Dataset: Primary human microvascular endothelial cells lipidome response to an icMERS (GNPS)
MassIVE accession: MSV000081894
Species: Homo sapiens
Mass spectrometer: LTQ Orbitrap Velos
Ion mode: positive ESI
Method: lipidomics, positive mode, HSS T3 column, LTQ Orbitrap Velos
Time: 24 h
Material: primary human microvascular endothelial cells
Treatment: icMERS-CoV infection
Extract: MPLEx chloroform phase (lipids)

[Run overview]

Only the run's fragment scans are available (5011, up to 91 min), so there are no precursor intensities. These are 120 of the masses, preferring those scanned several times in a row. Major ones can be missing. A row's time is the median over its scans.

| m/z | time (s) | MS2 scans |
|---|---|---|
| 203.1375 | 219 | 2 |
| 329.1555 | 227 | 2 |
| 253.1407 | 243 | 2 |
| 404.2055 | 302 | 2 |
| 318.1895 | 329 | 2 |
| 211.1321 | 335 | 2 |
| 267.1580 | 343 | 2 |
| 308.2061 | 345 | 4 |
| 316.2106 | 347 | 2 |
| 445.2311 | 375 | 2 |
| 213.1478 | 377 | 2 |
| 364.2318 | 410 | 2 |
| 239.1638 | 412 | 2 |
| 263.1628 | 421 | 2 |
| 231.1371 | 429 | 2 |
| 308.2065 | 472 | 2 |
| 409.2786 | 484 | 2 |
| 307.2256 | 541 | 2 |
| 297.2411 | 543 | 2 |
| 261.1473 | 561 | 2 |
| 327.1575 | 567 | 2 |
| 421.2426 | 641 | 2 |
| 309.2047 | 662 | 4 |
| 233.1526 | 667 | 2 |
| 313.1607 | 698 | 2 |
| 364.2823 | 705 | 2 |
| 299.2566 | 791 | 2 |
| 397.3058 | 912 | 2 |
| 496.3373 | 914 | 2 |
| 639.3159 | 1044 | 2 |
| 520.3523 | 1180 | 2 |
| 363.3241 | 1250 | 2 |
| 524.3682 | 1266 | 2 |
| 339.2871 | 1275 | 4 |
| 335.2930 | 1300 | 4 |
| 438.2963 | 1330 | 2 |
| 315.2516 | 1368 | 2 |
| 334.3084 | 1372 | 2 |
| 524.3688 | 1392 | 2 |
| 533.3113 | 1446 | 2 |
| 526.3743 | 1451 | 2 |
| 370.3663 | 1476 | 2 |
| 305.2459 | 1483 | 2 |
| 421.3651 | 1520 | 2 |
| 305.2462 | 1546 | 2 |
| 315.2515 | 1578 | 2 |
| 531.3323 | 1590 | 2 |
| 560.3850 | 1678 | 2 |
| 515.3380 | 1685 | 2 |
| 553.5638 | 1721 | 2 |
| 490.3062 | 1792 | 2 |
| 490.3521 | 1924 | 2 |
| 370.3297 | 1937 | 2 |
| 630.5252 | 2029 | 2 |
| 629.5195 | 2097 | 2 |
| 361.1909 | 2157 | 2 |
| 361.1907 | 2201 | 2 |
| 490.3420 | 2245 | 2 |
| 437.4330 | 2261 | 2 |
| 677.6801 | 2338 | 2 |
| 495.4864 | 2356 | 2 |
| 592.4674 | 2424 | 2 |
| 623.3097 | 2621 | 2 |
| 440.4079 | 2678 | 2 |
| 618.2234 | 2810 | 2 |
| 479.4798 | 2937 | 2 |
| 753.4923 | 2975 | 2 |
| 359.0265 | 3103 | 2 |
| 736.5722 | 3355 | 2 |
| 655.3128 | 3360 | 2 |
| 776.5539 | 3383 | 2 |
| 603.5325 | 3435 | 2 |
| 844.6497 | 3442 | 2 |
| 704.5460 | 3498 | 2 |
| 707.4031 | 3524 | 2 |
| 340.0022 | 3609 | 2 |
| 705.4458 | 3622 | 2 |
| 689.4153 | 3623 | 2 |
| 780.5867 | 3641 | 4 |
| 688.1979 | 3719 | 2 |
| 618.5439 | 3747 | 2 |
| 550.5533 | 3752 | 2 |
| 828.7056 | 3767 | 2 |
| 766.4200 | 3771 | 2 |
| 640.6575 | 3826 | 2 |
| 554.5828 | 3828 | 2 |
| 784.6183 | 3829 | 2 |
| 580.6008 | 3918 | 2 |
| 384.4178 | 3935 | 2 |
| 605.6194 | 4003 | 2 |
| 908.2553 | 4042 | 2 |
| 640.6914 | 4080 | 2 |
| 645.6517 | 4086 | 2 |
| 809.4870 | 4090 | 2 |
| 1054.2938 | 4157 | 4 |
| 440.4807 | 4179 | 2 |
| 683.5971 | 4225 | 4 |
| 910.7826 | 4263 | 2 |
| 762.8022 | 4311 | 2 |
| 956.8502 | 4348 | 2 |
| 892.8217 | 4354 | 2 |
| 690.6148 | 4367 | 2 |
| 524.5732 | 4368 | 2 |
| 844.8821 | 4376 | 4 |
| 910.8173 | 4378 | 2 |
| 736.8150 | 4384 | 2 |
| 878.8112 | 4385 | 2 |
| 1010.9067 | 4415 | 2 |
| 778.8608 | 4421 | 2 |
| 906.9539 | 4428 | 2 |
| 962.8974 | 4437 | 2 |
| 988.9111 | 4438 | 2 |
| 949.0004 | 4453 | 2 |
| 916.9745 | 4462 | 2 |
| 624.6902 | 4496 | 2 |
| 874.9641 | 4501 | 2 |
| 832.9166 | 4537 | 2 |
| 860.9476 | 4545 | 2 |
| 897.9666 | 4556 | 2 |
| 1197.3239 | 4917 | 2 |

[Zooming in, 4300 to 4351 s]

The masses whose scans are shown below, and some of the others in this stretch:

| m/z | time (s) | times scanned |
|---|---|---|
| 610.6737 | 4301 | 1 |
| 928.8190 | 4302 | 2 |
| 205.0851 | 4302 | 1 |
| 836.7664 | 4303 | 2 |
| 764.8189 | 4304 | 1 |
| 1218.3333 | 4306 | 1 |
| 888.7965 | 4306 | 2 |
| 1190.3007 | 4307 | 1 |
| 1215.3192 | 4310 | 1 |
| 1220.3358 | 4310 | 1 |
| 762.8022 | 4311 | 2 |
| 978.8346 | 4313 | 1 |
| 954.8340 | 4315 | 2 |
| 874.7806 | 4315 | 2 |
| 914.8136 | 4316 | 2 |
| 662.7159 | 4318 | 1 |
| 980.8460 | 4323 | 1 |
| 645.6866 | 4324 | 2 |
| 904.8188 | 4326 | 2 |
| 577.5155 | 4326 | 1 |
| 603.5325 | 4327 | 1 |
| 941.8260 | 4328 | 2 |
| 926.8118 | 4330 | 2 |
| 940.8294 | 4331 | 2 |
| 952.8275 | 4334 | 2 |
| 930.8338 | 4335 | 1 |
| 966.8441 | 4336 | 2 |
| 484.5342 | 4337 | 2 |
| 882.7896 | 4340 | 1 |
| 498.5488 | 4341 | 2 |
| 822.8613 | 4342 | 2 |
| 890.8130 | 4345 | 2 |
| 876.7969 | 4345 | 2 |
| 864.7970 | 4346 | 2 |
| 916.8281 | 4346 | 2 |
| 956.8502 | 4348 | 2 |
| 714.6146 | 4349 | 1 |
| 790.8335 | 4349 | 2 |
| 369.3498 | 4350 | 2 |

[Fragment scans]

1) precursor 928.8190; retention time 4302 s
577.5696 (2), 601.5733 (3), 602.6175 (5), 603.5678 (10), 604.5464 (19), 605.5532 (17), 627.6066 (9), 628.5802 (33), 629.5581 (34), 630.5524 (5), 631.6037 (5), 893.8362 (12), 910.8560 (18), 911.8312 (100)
Tentative composition C59H108NO6+. What was isolated is the M+2 isotope of that ion.

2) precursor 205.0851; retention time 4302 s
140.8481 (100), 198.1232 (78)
Tentative composition C12H13O3+. A better scan would help confirm this.

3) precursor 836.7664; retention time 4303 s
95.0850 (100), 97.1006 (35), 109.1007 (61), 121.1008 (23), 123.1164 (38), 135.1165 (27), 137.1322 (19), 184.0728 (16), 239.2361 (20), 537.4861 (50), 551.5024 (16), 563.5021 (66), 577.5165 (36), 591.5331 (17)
Level 3: TG 49:1 | C52H98O6 | [M+NH4]+.
Fragment ions:
- 591.5331 C38H71O4+
- 577.5165 C37H69O4+
- 563.5021 C36H67O4+
- 551.5024 C35H67O4+
- 537.4861 C34H65O4+
- 239.2361 C16H31O+
- 137.1322 C10H17+
- 135.1165 C10H15+
- 123.1164 C9H15+
- 121.1008 C9H13+
- 109.1007 C8H13+
- 97.1006 C7H13+
- 95.0850 C7H11+

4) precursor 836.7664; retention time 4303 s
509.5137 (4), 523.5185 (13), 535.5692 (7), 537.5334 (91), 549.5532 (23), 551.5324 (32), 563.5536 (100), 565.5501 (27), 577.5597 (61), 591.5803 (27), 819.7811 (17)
Composition C52H102NO6+; not identified further. A better scan would help confirm this.

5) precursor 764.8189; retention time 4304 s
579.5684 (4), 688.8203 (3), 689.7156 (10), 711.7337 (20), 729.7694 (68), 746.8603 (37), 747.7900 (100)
Likely formula C51H102O2 ([M+NH4]+, ion C51H106NO2+).

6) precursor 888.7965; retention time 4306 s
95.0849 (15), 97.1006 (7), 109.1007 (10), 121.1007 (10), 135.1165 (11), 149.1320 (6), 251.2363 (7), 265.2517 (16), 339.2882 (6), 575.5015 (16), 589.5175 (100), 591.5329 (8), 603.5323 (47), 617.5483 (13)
triacylglycerol; TG 53:3; C56H102O6; [M+NH4]+.
Fragment ions:
- 617.5483 C40H73O4+
- 603.5323 C39H71O4+
- 591.5329 C38H71O4+
- 589.5175 C38H69O4+
- 575.5015 C37H67O4+
- 339.2882 C21H39O3+
- 265.2517 C18H33O+
- 251.2363 C17H31O+
- 149.1320 C11H17+
- 135.1165 C10H15+
- 121.1007 C9H13+
- 109.1007 C8H13+
- 97.1006 C7H13+
- 95.0849 C7H11+

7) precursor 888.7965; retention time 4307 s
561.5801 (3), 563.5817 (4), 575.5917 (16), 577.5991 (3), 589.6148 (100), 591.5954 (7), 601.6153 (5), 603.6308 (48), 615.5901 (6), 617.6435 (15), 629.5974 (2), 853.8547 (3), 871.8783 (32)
Composition C56H106NO6+; not identified further. Estimated probability 0.98. Class: Glycerolipids. A better scan would help confirm this.
Fragment ions:
- 615.5901 C38H79O5+

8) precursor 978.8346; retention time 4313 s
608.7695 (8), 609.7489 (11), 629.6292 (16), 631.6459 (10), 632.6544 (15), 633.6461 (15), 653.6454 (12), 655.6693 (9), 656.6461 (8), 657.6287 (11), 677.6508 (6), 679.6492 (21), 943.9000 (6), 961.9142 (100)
Tentative composition C63H110NO6+. What was isolated is the M+2 isotope of that ion.

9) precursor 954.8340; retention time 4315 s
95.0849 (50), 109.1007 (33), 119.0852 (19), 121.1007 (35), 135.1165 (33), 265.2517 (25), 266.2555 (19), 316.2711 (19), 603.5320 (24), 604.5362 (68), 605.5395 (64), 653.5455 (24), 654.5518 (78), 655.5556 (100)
Composition C61H110NO6+; not identified further. Estimated probability 0.91. Class: Glycerolipids. What was isolated is the M+2 isotope of that ion.

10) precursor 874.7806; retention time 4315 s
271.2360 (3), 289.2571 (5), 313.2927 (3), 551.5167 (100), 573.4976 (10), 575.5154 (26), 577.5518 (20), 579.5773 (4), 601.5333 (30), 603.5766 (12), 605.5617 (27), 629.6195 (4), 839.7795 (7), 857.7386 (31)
Tentative composition C55H104NO6+.

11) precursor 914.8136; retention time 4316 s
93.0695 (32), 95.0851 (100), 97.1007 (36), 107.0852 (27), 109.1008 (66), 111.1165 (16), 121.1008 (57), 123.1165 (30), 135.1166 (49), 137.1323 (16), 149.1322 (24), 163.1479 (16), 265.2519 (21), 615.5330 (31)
triacylglycerol; TG 55:4; C58H104O6; [M+NH4]+.
Fragment ions:
- 615.5330 C40H71O4+
- 265.2519 C18H33O+
- 163.1479 C12H19+
- 149.1322 C11H17+
- 137.1323 C10H17+
- 135.1166 C10H15+
- 123.1165 C9H15+
- 121.1008 C9H13+
- 111.1165 C8H15+
- 109.1008 C8H13+
- 107.0852 C8H11+
- 97.1007 C7H13+
- 95.0851 C7H11+
- 93.0695 C7H9+

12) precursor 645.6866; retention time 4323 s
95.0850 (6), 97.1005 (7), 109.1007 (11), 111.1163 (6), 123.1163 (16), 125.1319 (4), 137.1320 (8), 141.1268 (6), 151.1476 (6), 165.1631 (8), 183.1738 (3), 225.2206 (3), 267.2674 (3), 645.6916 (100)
By mass alone: 165.1631 C12H21+, 151.1476 C11H19+, 141.1268 C9H17O+, 137.1320 C10H17+, 125.1319 C9H17+, 123.1163 C9H15+, 111.1163 C8H15+, 109.1007 C8H13+, 97.1005 C7H13+, 95.0850 C7H11+. Formula candidates: C45H89O+, score 0.44. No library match.

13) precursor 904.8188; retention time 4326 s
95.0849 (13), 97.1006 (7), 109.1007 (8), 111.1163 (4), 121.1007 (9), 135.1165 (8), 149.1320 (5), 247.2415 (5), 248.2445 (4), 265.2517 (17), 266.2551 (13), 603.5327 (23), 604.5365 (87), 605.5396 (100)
By mass alone: 135.1165 C10H15+, 121.1007 C9H13+, 109.1007 C8H13+, 97.1006 C7H13+, 95.0849 C7H11+. No formula scored well. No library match.

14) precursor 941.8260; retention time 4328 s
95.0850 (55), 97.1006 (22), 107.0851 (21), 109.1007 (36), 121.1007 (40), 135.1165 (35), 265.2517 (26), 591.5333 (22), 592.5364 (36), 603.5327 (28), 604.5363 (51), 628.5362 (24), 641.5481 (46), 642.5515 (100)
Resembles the [M+NH4]+ spectrum of TG 55:5 (m/z 912.8015); the precursor differs by +CH3N. Ion C59H109N2O6+, neutral C59H105NO6. The formula is firmer than the structure.
Fragment ions:
- 641.5481 C42H73O4+
- 265.2517 C18H33O+
- 135.1165 C10H15+
- 121.1007 C9H13+
- 109.1007 C8H13+
- 107.0851 C8H11+
- 97.1006 C7H13+
- 95.0850 C7H11+

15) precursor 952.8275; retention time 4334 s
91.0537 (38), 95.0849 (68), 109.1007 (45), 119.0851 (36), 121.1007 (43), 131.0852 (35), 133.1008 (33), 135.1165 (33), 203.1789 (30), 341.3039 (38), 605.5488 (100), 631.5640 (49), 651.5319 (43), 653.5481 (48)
Level 3: TG 58:6 | C61H106O6 | [M+NH4]+.
Fragment ions:
- 653.5481 C43H73O4+
- 651.5319 C43H71O4+
- 631.5640 C41H75O4+
- 605.5488 C39H73O4+
- 341.3039 C21H41O3+
- 203.1789 C15H23+
- 135.1165 C10H15+
- 133.1008 C10H13+
- 131.0852 C10H11+
- 121.1007 C9H13+
- 119.0851 C9H11+
- 109.1007 C8H13+
- 95.0849 C7H11+
- 91.0537 C7H7+

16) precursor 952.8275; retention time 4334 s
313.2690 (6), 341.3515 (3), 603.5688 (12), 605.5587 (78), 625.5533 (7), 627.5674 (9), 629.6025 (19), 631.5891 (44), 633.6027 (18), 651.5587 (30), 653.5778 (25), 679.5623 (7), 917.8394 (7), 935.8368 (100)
Tentative composition C61H110NO6+.

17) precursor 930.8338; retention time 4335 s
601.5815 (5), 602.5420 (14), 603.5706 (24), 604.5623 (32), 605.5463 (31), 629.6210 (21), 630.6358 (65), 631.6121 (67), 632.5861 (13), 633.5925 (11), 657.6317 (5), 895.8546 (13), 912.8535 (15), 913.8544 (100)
Tentative composition C59H110NO6+. What was isolated is the M+2 isotope of that ion.

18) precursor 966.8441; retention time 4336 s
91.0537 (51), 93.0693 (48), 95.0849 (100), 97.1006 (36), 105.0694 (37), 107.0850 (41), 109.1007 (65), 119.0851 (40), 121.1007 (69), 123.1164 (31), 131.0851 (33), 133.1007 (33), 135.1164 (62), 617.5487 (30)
Level 3: TG 59:6 | C62H108O6 | [M+NH4]+.
Fragment ions:
- 617.5487 C40H73O4+
- 135.1164 C10H15+
- 133.1007 C10H13+
- 131.0851 C10H11+
- 123.1164 C9H15+
- 121.1007 C9H13+
- 119.0851 C9H11+
- 109.1007 C8H13+
- 107.0850 C8H11+
- 105.0694 C8H9+
- 97.1006 C7H13+
- 95.0849 C7H11+
- 93.0693 C7H9+
- 91.0537 C7H7+

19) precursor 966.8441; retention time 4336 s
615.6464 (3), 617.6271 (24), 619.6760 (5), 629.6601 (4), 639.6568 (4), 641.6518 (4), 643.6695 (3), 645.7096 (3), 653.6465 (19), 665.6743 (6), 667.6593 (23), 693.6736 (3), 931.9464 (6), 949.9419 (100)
Tentative composition C62H112NO6+. Some main peaks are unassigned, so the spectrum may be mixed.

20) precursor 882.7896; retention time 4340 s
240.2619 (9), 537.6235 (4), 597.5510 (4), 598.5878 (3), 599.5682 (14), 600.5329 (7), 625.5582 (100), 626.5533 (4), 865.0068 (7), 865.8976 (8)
Tentative composition C57H104NO5+. A better scan would help confirm this.

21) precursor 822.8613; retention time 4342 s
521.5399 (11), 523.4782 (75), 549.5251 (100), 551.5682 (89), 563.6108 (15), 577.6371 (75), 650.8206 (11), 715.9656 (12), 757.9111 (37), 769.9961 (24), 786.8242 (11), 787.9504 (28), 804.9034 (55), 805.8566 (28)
Tentative composition C54H112NO3+. This ion alone may not settle the call.

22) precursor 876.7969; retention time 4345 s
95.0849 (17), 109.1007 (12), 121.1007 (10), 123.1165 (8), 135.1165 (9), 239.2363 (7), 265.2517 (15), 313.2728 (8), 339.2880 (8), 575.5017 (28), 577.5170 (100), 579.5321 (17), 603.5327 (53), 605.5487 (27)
[M+NH4]+ of TG 52:2, C55H102O6 (rule-based lipid annotation). Only the total of carbons and double bonds is known.
Fragment ions:
- 605.5487 C39H73O4+
- 603.5327 C39H71O4+
- 579.5321 C37H71O4+
- 577.5170 C37H69O4+
- 575.5017 C37H67O4+
- 339.2880 C21H39O3+
- 313.2728 C19H37O3+
- 265.2517 C18H33O+
- 239.2363 C16H31O+
- 135.1165 C10H15+
- 123.1165 C9H15+
- 121.1007 C9H13+
- 109.1007 C8H13+
- 95.0849 C7H11+

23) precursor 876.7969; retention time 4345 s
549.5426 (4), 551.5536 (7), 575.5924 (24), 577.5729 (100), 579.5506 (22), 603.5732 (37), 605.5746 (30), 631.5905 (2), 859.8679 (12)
Composition C55H106NO6+; not identified further. A better scan would help confirm this.

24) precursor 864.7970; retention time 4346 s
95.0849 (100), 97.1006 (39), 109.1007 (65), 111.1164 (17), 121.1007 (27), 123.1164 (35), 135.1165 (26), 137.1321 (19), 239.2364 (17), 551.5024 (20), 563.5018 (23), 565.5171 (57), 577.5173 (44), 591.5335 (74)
Level 3: TG 51:1 | C54H102O6 | [M+NH4]+.
Fragment ions:
- 591.5335 C38H71O4+
- 577.5173 C37H69O4+
- 565.5171 C36H69O4+
- 563.5018 C36H67O4+
- 551.5024 C35H67O4+
- 239.2364 C16H31O+
- 137.1321 C10H17+
- 135.1165 C10H15+
- 123.1164 C9H15+
- 121.1007 C9H13+
- 111.1164 C8H15+
- 109.1007 C8H13+
- 97.1006 C7H13+
- 95.0849 C7H11+

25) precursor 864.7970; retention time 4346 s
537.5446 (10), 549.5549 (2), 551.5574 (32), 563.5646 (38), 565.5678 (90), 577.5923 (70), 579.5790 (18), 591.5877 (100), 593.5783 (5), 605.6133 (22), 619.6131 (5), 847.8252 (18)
Tentative composition C54H106NO6+. A better scan would help confirm this.

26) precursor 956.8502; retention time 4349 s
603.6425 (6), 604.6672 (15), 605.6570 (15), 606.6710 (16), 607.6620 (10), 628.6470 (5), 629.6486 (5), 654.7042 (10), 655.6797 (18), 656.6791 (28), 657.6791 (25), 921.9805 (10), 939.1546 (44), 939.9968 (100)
Tentative composition C61H112NO6+. What was isolated is the M+2 isotope of that ion.

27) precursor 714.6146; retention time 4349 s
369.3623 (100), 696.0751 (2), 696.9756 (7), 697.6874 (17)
Tentative composition C49H80NO2+. A better scan would help confirm this.

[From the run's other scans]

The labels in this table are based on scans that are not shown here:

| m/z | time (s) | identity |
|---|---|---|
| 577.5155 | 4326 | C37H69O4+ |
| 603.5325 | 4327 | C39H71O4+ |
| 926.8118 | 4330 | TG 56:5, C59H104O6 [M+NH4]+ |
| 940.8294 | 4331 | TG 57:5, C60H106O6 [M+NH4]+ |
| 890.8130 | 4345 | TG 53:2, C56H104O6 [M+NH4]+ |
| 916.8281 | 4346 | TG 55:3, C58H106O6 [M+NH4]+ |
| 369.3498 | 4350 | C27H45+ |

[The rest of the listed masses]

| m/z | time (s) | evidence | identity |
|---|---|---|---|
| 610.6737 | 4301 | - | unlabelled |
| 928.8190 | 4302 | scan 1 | perhaps an isotope peak of C59H108NO6+ |
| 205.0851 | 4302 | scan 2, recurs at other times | tentatively C12H13O3+ (perhaps background, or a peak's tail) |
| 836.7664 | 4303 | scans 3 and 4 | TG 49:1, C52H98O6 [M+NH4]+ |
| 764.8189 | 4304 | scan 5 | probably C51H102O2 [M+NH4]+ |
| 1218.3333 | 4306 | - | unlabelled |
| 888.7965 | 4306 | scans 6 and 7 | TG 53:3, C56H102O6 [M+NH4]+ |
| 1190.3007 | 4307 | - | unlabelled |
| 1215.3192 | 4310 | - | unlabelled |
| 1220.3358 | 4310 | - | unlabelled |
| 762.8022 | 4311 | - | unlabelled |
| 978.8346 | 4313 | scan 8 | perhaps an isotope peak of C63H110NO6+ |
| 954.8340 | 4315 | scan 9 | perhaps an isotope peak of C61H110NO6+ |
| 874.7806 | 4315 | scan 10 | tentatively C55H104NO6+ |
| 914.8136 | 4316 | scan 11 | TG 55:4, C58H104O6 [M+NH4]+ |
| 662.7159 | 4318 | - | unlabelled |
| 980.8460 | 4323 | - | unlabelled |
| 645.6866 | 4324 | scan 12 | unlabelled |
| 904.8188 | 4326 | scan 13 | unlabelled |
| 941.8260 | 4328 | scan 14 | probably C59H105NO6 [M+NH4]+ |
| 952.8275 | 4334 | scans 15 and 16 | TG 58:6, C61H106O6 [M+NH4]+ |
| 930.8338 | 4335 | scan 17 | perhaps an isotope peak of C59H110NO6+ |
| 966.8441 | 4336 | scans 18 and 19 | TG 59:6, C62H108O6 [M+NH4]+ |
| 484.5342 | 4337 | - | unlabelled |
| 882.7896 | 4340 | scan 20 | tentatively C57H104NO5+ |
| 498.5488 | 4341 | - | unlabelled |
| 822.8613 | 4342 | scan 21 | tentatively C54H112NO3+ |
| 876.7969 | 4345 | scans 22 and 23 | TG 52:2, C55H102O6 [M+NH4]+ |
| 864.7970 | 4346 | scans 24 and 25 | TG 51:1, C54H102O6 [M+NH4]+ |
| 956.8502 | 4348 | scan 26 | perhaps an isotope peak of C61H112NO6+ |
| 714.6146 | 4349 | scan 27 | tentatively C49H80NO2+ |
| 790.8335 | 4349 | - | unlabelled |